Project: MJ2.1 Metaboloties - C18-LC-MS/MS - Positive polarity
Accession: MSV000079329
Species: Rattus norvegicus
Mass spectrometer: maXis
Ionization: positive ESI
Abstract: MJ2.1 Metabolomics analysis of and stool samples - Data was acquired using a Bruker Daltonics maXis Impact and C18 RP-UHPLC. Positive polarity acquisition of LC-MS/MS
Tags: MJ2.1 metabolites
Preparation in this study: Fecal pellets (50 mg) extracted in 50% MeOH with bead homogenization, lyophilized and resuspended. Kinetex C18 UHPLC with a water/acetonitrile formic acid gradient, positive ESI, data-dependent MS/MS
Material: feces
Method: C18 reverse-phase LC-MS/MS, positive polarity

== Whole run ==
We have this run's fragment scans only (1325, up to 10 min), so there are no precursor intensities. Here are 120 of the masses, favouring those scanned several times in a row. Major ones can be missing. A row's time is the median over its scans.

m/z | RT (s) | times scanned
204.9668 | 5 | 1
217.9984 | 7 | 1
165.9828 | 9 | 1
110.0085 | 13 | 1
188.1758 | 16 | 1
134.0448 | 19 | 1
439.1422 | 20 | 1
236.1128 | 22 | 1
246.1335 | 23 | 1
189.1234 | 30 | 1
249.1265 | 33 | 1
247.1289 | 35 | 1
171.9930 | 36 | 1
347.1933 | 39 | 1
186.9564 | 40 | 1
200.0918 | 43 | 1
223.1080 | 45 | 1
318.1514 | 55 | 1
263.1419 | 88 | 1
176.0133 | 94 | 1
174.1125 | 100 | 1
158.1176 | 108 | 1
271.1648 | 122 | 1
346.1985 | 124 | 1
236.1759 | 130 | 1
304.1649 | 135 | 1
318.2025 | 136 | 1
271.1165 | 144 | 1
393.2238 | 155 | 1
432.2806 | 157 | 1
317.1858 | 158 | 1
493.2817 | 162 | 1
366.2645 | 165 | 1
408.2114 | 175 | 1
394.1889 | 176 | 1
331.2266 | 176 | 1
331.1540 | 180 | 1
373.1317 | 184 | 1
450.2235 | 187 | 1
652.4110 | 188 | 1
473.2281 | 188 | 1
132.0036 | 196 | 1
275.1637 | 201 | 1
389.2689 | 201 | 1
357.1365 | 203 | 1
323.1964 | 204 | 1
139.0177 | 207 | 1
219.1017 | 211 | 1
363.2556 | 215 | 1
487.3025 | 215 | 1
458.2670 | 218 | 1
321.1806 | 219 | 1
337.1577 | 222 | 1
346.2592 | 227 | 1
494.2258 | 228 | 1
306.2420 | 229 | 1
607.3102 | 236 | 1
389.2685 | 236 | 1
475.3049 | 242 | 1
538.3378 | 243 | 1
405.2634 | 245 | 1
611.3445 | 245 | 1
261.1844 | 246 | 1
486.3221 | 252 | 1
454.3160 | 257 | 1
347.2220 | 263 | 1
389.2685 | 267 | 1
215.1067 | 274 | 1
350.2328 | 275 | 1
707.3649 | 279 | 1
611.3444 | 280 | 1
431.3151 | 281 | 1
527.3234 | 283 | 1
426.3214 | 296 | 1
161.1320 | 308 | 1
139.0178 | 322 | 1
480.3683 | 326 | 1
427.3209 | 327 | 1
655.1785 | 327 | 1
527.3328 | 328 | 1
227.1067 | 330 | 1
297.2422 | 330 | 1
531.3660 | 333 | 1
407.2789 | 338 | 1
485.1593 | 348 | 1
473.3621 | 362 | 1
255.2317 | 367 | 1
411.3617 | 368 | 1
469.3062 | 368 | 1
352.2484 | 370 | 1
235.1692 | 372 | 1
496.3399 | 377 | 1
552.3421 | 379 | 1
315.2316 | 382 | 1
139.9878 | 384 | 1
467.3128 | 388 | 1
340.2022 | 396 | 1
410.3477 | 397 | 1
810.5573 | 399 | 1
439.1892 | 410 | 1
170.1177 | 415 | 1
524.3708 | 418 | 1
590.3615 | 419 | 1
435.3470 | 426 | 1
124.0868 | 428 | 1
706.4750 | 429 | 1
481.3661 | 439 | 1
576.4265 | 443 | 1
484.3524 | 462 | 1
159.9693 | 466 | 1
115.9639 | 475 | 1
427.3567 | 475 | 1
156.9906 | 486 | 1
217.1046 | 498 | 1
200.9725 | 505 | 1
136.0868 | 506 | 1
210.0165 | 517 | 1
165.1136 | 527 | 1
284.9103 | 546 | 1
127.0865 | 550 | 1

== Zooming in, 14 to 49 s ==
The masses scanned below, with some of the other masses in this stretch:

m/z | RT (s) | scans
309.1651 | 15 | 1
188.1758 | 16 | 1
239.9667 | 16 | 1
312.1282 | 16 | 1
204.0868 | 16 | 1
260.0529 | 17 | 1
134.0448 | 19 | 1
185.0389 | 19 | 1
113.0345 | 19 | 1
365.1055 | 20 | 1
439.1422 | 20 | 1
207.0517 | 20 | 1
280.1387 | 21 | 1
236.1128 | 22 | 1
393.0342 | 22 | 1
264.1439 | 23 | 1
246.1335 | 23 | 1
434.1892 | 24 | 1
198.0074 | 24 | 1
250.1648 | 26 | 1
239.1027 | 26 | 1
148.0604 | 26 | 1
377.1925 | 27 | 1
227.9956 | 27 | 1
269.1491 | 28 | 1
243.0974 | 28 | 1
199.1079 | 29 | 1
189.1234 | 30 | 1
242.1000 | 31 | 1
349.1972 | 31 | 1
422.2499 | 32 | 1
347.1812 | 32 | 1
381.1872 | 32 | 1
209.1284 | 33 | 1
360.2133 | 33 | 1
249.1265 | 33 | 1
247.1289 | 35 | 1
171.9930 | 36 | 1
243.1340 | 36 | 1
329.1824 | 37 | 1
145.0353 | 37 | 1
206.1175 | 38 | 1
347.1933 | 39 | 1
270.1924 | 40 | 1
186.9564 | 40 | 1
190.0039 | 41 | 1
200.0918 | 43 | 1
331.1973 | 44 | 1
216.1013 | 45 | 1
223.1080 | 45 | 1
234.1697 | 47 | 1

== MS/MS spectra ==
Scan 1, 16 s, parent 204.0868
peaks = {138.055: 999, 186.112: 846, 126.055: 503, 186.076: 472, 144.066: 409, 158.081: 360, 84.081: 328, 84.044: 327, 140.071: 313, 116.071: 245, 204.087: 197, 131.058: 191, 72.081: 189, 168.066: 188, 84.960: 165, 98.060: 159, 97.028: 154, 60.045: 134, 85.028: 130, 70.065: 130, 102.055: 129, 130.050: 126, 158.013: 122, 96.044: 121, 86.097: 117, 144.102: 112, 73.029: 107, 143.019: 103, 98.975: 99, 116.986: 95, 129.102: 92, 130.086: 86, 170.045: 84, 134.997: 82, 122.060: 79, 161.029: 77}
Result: Ion formula C8H14NO5+; adduct and structure open. Estimated probability 1.00.
Ranked candidates:
  N-acetylglucosamine, CC(=O)NC1C(O)OC(CO)C(O)C1O as [M+H-H2O]+: 6%
  CC1=NC2C(O1)OC(CO)C(O)C2O as [M+H]+: 4%
  CC(=O)NC1C(O)C(O)OC(CO)C1O as [M+H-H2O]+: 4%
  CN(C=O)C1C(O)OC(CO)C(O)C1O as [M+H-H2O]+: 3%
  CC(=O)NC1C2OCC(O2)C(O)C1O as [M+H]+: 3%
  not listed: 80%
Fragment ions:
  60.045 C2H6NO+
  70.065 C4H8N+
  72.081 C4H10N+
  73.029 C3H5O2+
  84.044 C4H6NO+
  84.081 C5H10N+
  85.028 C4H5O2+
  86.097 C5H12N+
  96.044 C5H6NO+
  97.028 C5H5O2+
  98.060 C5H8NO+
  102.055 C4H8NO2+
  116.071 C5H10NO2+ (loss of C3H4O3)
  122.060 C7H8NO+
  126.055 C6H8NO2+ (loss of C2H6O3)
  130.050 C5H8NO3+ (loss of C3H6O2)
  130.086 C6H12NO2+ (loss of C2H2O3)
  138.055 C7H8NO2+
  140.071 C7H10NO2+ (loss of CH2O2 + H2O)
  144.066 C6H10NO3+ (loss of C2H4O2)
  158.081 C7H12NO3+ (loss of CH2O2)
  168.066 C8H10NO3+ (loss of 2 H2O)
  170.045 C7H8NO4+
  186.076 C8H12NO4+ (loss of H2O)
  204.087 C8H14NO5+ (precursor)

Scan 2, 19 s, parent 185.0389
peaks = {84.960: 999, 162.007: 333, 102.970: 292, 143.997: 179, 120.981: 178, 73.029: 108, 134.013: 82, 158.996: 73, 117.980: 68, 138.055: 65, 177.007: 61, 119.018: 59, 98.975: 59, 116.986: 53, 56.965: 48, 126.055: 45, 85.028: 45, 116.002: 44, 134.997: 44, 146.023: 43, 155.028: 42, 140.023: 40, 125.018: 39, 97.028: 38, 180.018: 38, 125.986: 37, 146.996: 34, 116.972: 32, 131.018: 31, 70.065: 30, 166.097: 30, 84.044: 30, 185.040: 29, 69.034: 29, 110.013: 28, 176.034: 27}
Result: By mass alone: 138.055 C7H8NO2+, 73.029 C3H5O2+. No confident formula. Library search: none.

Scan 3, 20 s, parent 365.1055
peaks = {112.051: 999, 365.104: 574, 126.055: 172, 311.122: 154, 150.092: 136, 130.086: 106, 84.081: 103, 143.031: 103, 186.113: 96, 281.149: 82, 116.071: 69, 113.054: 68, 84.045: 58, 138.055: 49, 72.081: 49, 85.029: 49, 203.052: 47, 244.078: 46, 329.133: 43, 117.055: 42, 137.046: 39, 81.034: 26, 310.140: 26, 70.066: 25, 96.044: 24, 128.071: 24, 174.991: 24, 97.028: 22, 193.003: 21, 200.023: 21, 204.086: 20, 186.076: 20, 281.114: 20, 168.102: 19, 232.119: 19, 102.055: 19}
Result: By mass alone: 150.092 C9H12NO+, 130.086 C6H12NO2+, 126.055 C6H8NO2+, 116.071 C5H10NO2+, 112.051 C4H6N3O+, 84.081 C5H10N+, 84.045 C4H6NO+. No confident formula. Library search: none.

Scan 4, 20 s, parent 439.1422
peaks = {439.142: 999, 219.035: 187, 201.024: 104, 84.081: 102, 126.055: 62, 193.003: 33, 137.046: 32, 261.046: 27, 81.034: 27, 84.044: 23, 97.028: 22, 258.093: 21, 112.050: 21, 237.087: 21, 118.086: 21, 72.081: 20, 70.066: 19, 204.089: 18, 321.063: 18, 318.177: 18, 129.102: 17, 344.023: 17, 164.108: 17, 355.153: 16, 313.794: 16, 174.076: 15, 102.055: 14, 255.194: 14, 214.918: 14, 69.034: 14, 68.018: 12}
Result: By mass alone: 164.108 C10H14NO+, 126.055 C6H8NO2+, 118.086 C5H12NO2+, 112.050 C4H6N3O+, 102.055 C4H8NO2+, 84.081 C5H10N+, 84.044 C4H6NO+, 81.034 C5H5O+, 72.081 C4H10N+, 70.066 C4H8N+, 69.034 C4H5O+. Often a marker: 84.081 (lysine or pipecolate immonium); isomers are possible. No confident formula. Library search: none.

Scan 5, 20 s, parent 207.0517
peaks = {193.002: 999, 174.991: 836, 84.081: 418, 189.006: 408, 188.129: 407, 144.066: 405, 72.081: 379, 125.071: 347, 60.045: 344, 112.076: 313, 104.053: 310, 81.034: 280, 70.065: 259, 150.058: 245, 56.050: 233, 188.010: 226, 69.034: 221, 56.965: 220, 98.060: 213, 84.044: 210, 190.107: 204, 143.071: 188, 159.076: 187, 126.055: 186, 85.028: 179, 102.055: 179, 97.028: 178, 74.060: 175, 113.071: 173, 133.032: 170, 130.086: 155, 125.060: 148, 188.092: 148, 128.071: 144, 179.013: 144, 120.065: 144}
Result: By mass alone: 159.076 C6H11N2O3+, 144.066 C6H10NO3+, 143.071 C7H11O3+, 128.071 C6H10NO2+, 126.055 C6H8NO2+, 125.071 C6H9N2O+, 125.060 C7H9O2+, 120.065 C4H10NO3+, 113.071 C5H9N2O+, 112.076 C6H10NO+, 102.055 C4H8NO2+, 98.060 C5H8NO+, 97.028 C5H5O2+, 85.028 C4H5O2+, 84.081 C5H10N+, 84.044 C4H6NO+, 81.034 C5H5O+, 74.060 C3H8NO+, 72.081 C4H10N+, 70.065 C4H8N+, 69.034 C4H5O+, 60.045 C2H6NO+, 56.050 C3H6N+. Often a marker: 84.081 (lysine or pipecolate immonium), 84.044 (glutamate or glutamine fragment), 70.065 (proline immonium); isomers are possible. No confident formula. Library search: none.

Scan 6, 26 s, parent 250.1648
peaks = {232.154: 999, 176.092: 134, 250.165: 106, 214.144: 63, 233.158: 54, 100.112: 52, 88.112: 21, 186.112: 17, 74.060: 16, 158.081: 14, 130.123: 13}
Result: Level 3: related to *NC(C=O)C(O)C(O)C(O)CO with * = one 10:1 alkyl chain, with -C5H8 (-68.0626 Da). Ion C11H24NO5+, neutral C11H23NO5. The link is tentative.
Fragment ions:
  74.060 C3H8NO+
  88.112 C5H14N+
  100.112 C6H14N+
  130.123 C7H16NO+
  176.092 C7H14NO4+ (loss of C4H10O)
  214.144 C11H20NO3+ (loss of 2 H2O)
  232.154 C11H22NO4+ (loss of H2O)
  250.165 C11H24NO5+ (precursor)

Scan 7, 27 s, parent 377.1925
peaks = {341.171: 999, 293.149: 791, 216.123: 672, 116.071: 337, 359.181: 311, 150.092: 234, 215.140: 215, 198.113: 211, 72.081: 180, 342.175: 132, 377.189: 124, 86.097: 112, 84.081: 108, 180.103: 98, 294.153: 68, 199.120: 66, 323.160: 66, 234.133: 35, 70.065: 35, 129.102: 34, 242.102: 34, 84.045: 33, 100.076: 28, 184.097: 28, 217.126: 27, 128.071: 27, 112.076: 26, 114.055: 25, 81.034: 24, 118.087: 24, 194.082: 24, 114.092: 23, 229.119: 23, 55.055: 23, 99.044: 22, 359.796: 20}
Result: Likely formula C16H28N2O8 ([M+H]+, ion C16H29N2O8+). Estimated probability 0.91.
Ranked candidates for C16H28N2O8 [M+H]+:
  CC(C)C(NCC(=O)C(O)C(O)C(O)CO)C(=O)N1CCCC1C(=O)O (in silico): 9%
  CC(C)C(NCC1(O)OC(CO)C(O)C1O)C(=O)N1CCCC1C(=O)O (in silico): 5%
  not listed: 86%
Fragment ions:
  72.081 C4H10N+
  84.081 C5H10N+
  86.097 C5H12N+
  116.071 C5H10NO2+
  150.092 C9H12NO+
  180.103 C10H14NO2+
  198.113 C10H16NO3+
  215.140 C10H19N2O3+
  216.123 C10H18NO4+
  293.149 C15H21N2O4+
  323.160 C16H23N2O5+ (loss of 3 H2O)
  341.171 C16H25N2O6+ (loss of 2 H2O)
  359.181 C16H27N2O7+ (loss of H2O)
  377.189 C16H29N2O8+ (precursor)

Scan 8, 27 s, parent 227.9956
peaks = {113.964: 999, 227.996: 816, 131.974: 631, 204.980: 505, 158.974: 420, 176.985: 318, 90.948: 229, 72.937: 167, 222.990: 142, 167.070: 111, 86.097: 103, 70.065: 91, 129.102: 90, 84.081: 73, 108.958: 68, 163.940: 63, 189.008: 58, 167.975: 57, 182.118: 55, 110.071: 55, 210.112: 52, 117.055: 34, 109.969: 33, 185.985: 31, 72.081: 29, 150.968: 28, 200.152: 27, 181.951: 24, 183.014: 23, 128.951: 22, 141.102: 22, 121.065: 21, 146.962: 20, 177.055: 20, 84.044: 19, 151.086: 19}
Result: Reads as inorganic or metal-containing ion. Estimated probability 0.80.

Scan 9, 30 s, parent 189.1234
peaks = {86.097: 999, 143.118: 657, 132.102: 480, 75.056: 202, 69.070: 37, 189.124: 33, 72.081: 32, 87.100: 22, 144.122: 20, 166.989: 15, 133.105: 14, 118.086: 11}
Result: Likely formula C8H16N2O3 ([M+H]+, ion C8H17N2O3+). Estimated probability 0.97. Class: Carboxylic acids and derivatives.
Ranked candidates for C8H16N2O3 [M+H]+:
  Gly-Ile, CCC(C)C(NC(=O)CN)C(=O)O: 15%
  Gly-Leu, CC(C)CC(NC(=O)CN)C(=O)O: 12%
  not listed: 73%
Fragment ions:
  75.056 C2H7N2O+
  86.097 C5H12N+
  132.102 C6H14NO2+ (loss of C2H3NO)
  143.118 C7H15N2O+ (loss of CH2O2)
  189.124 C8H17N2O3+ (precursor)

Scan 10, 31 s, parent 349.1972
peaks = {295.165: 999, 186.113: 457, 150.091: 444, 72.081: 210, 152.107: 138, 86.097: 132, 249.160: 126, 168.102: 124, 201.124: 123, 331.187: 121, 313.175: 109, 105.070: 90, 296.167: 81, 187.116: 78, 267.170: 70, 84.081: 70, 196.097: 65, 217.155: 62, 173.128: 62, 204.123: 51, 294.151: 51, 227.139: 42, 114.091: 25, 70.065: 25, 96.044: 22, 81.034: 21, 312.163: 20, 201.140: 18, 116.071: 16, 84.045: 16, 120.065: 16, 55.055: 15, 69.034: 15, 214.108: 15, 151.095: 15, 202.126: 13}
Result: Likely formula C15H28N2O7 ([M+H]+, ion C15H29N2O7+). Estimated probability 0.94. Class: Carboxylic acids and derivatives.
Fragment ions:
  72.081 C4H10N+
  84.081 C5H10N+
  86.097 C5H12N+
  105.070 C8H9+
  150.091 C9H12NO+
  152.107 C9H14NO+
  168.102 C9H14NO2+
  173.128 C8H17N2O2+
  186.113 C9H16NO3+
  201.124 C9H17N2O3+
  204.123 C9H18NO4+
  217.155 C10H21N2O3+
  227.139 C11H19N2O3+
  249.160 C14H21N2O2+
  267.170 C14H23N2O3+
  295.165 C15H23N2O4+ (loss of 3 H2O)
  313.175 C15H25N2O5+ (loss of 2 H2O)
  331.187 C15H27N2O6+ (loss of H2O)

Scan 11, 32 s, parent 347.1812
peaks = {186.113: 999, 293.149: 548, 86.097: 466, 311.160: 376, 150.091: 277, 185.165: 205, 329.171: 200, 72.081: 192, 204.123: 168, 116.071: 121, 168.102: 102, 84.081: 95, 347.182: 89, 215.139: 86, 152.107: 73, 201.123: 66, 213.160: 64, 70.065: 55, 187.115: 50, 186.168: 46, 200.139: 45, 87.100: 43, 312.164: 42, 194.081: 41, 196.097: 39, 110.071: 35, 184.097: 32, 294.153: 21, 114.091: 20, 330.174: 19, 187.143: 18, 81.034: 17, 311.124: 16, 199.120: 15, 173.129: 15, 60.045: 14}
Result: Likely formula C15H26N2O7 ([M+H]+, ion C15H27N2O7+). Estimated probability 0.76.
Fragment ions:
  70.065 C4H8N+
  72.081 C4H10N+
  84.081 C5H10N+
  86.097 C5H12N+
  116.071 C5H10NO2+
  150.091 C9H12NO+
  152.107 C9H14NO+
  168.102 C9H14NO2+
  185.165 C10H21N2O+
  186.113 C9H16NO3+
  201.123 C9H17N2O3+
  204.123 C9H18NO4+
  213.160 C11H21N2O2+
  215.139 C10H19N2O3+
  293.149 C15H21N2O4+ (loss of 3 H2O)
  311.160 C15H23N2O5+ (loss of 2 H2O)
  329.171 C15H25N2O6+ (loss of H2O)
  347.182 C15H27N2O7+ (precursor)

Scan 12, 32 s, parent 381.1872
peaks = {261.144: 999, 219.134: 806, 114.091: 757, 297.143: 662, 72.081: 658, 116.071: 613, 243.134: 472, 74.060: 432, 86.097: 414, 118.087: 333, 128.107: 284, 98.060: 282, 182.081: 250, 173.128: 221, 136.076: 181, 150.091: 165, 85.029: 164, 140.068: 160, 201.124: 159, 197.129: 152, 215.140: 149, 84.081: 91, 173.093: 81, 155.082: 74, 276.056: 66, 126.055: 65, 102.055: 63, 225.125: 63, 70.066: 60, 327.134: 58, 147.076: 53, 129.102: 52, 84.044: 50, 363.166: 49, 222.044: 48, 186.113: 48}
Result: Likely formula C15H28N2O9 ([M+H]+, ion C15H29N2O9+). Estimated probability 0.93.
Fragment ions:
  70.066 C4H8N+
  72.081 C4H10N+
  74.060 C3H8NO+
  84.044 C4H6NO+
  84.081 C5H10N+
  85.029 C4H5O2+
  86.097 C5H12N+
  98.060 C5H8NO+
  102.055 C4H8NO2+
  114.091 C6H12NO+
  116.071 C5H10NO2+
  118.087 C5H12NO2+
  126.055 C6H8NO2+
  128.107 C7H14NO+
  129.102 C6H13N2O+
  136.076 C8H10NO+
  147.076 C5H11N2O3+
  150.091 C9H12NO+
  155.082 C7H11N2O2+
  173.128 C8H17N2O2+
  182.081 C9H12NO3+
  186.113 C9H16NO3+
  197.129 C10H17N2O2+
  201.124 C9H17N2O3+
  215.140 C10H19N2O3+
  219.134 C9H19N2O4+
  243.134 C11H19N2O4+
  261.144 C11H21N2O5+
  297.143 C14H21N2O5+

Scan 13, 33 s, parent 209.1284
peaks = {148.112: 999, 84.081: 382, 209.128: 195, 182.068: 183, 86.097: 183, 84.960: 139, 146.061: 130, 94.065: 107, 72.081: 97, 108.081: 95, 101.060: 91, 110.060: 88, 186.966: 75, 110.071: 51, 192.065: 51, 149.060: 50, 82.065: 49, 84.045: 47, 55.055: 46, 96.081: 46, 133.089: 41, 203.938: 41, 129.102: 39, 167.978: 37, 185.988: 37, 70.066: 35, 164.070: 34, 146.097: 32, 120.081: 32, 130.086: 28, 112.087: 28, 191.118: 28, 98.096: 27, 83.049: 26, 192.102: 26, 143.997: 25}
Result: Ion formula C11H17N2O2+; adduct and structure open. Estimated probability 0.94.
Fragment ions:
  55.055 C4H7+
  72.081 C4H10N+
  82.065 C5H8N+
  84.045 C4H6NO+
  84.081 C5H10N+
  86.097 C5H12N+
  94.065 C6H8N+
  96.081 C6H10N+
  101.060 C5H9O2+
  108.081 C7H10N+
  110.060 C6H8NO+ (loss of C5H9NO)
  146.061 C9H8NO+
  148.112 C10H14N+ (loss of CH3NO2)
  149.060 C9H9O2+ (loss of C2H8N2)
  209.128 C11H17N2O2+ (precursor)

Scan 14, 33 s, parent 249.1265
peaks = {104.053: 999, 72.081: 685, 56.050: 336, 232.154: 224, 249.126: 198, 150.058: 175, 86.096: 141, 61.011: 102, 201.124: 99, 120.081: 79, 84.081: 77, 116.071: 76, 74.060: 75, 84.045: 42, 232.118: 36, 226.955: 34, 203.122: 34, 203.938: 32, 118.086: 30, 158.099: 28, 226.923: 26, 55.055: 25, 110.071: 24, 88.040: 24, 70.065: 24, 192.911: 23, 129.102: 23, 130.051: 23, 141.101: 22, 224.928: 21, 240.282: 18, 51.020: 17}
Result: Level 3: C10H20N2O3S | [M+H]+ | met-val or isomer | CSCCC(N)C(=O)NC(C(=O)O)C(C)C.
Fragment ions:
  55.055 C4H7+
  56.050 C3H6N+
  61.011 C2H5S+
  70.065 C4H8N+
  72.081 C4H10N+
  74.060 C3H8NO+
  84.045 C4H6NO+
  84.081 C5H10N+
  86.096 C5H12N+
  104.053 C4H10NS+
  116.071 C5H10NO2+
  118.086 C5H12NO2+
  120.081 C8H10N+
  129.102 C6H13N2O+
  158.099 C8H16NS+ (loss of C2H5NO3)
  201.124 C9H17N2O3+ (loss of CH4S)
  203.122 C9H19N2OS+ (loss of CH2O2)
  249.126 C10H21N2O3S+ (precursor)

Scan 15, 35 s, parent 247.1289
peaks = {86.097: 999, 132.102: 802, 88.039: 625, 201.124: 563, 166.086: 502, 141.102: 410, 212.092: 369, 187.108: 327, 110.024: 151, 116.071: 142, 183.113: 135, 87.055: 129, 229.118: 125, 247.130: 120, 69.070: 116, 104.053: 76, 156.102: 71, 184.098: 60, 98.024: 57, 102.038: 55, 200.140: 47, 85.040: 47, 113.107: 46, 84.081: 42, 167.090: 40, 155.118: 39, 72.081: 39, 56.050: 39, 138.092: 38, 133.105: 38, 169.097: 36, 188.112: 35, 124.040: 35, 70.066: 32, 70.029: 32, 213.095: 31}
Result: Level 2: aspartylleucine | C10H18N2O5 | [M+H]+ | CC(C)CC(NC(=O)C(N)CC(=O)O)C(=O)O No standard was run, so an isomer is possible.
Fragment ions:
  56.050 C3H6N+
  69.070 C5H9+
  70.029 C3H4NO+
  70.066 C4H8N+
  72.081 C4H10N+
  84.081 C5H10N+
  85.040 C3H5N2O+
  86.097 C5H12N+
  87.055 C3H7N2O+
  88.039 C3H6NO2+
  98.024 C4H4NO2+
  110.024 C5H4NO2+
  113.107 C6H13N2+
  116.071 C5H10NO2+
  124.040 C6H6NO2+
  132.102 C6H14NO2+
  141.102 C7H13N2O+
  155.118 C8H15N2O+ (loss of C2H4O4)
  156.102 C8H14NO2+ (loss of C2H5NO3)
  166.086 C9H12NO2+
  169.097 C8H13N2O2+ (loss of C2H6O3)
  183.113 C9H15N2O2+ (loss of CH2O2 + H2O)
  184.098 C9H14NO3+ (loss of CH5NO2)
  187.108 C8H15N2O3+ (loss of C2H4O2)
  201.124 C9H17N2O3+ (loss of CH2O2)
  212.092 C10H14NO4+ (loss of H2O + NH3)
  229.118 C10H17N2O4+ (loss of H2O)
  247.130 C10H19N2O5+ (precursor)

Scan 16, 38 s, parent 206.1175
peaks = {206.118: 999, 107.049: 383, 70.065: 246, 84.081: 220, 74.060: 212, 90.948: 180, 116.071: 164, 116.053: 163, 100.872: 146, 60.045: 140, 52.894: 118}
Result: Ion formula C12H16NO2+; adduct and structure open. Estimated probability 0.94.
Fragment ions:
  60.045 C2H6NO+
  70.065 C4H8N+
  74.060 C3H8NO+
  84.081 C5H10N+
  107.049 C7H7O+ (loss of C5H9NO)
  116.071 C5H10NO2+ (loss of C7H6)
  206.118 C12H16NO2+ (precursor)

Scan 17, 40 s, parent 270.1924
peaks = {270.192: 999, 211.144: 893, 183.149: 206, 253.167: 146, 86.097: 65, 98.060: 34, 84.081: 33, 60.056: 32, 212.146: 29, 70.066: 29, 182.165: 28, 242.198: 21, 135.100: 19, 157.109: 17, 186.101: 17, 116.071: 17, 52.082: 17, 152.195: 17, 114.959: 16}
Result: Likely formula C12H23N5O2 ([M+H]+, ion C12H24N5O2+). Estimated probability 0.95.
Ranked candidates for C12H23N5O2 [M+H]+:
  cyclo(L-Leu-Arg), CC(C)CC1NC(=O)C(CCCNC(=N)N)NC1=O: 44%
  CCC(C)C1NC(=O)C(CCCNC(=N)N)NC1=O (in silico): 7%
  not listed: 49%
Fragment ions:
  86.097 C5H12N+
  183.149 C10H19N2O+ (loss of C2H5N3O)
  211.144 C11H19N2O2+ (loss of CH5N3)
  253.167 C12H21N4O2+ (loss of NH3)
  270.192 C12H24N5O2+ (precursor)

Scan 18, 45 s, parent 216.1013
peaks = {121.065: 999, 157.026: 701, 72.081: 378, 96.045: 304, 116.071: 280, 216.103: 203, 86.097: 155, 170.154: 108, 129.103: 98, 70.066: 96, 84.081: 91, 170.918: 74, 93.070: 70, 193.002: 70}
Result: Likely formula C13H13NO2 ([M+H]+, ion C13H14NO2+). This scan alone may not settle the call. Estimated probability 0.71.
Fragment ions:
  70.066 C4H8N+
  84.081 C5H10N+
  93.070 C7H9+
  96.045 C5H6NO+
  116.071 C5H10NO2+
  121.065 C8H9O+ (loss of C5H5NO)
  216.103 C13H14NO2+ (precursor)

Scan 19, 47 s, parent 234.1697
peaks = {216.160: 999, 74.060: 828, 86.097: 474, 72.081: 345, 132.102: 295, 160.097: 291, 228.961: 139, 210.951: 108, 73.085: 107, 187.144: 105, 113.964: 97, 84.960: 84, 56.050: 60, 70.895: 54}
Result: Likely formula C11H23NO4 ([M+H]+, ion C11H24NO4+). Estimated probability 0.86.
Fragment ions:
  56.050 C3H6N+
  72.081 C4H10N+
  74.060 C3H8NO+
  86.097 C5H12N+
  132.102 C6H14NO2+
  160.097 C7H14NO3+ (loss of C4H10O)
  216.160 C11H22NO3+ (loss of H2O)

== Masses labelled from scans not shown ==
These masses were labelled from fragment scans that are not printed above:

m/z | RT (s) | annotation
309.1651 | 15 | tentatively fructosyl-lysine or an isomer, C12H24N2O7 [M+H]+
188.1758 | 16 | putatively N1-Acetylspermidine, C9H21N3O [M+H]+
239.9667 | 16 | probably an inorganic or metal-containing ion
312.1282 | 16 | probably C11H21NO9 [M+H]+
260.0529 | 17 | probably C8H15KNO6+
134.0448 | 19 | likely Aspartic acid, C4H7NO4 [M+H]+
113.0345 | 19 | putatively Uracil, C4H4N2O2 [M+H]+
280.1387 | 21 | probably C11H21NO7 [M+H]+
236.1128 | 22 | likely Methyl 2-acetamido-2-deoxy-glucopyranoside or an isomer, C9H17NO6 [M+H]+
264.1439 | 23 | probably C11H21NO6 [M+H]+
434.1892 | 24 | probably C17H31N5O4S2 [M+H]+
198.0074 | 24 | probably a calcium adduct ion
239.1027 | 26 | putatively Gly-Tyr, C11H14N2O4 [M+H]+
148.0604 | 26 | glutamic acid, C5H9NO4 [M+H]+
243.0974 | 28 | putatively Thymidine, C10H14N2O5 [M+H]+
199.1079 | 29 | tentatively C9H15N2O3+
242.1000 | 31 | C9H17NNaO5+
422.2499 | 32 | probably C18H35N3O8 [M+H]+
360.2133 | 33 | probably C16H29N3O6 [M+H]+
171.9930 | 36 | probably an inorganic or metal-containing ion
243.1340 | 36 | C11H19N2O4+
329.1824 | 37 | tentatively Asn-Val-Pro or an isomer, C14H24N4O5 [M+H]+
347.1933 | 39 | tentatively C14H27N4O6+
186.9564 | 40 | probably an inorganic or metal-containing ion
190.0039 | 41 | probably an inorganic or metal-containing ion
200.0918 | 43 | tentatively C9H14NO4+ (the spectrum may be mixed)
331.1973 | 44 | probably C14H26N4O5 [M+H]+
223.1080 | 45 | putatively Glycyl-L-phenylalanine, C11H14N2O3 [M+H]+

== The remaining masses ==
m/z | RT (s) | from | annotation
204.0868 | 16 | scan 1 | C8H14NO5+
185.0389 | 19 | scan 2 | unlabelled
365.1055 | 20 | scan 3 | unlabelled
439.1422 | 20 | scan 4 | unlabelled
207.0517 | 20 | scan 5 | unlabelled
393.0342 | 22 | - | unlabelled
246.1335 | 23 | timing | probably [M+H-H2O]+ of the molecule that gives 264.1439 (C11H21NO6)
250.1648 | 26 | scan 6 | C11H24NO5+
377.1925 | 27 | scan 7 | probably C16H28N2O8 [M+H]+
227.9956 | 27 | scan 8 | probably an inorganic or metal-containing ion
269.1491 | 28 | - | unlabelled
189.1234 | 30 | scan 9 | probably C8H16N2O3 [M+H]+
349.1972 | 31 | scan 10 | probably C15H28N2O7 [M+H]+
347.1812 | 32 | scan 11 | probably C15H26N2O7 [M+H]+
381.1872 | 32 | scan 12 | probably C15H28N2O9 [M+H]+
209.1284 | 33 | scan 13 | C11H17N2O2+
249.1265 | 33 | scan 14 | tentatively met-val or an isomer, C10H20N2O3S [M+H]+
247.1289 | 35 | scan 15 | putatively aspartylleucine or an isomer, C10H18N2O5 [M+H]+
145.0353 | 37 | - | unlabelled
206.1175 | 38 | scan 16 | C12H16NO2+
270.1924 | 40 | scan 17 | probably C12H23N5O2 [M+H]+
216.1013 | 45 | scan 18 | probably C13H13NO2 [M+H]+
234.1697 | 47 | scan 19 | probably C11H23NO4 [M+H]+

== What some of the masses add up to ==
- At 23 s, 2 masses probably come from one molecule, C11H21NO6: 264.1439 [M+H]+ and 246.1335 [M+H-H2O]+.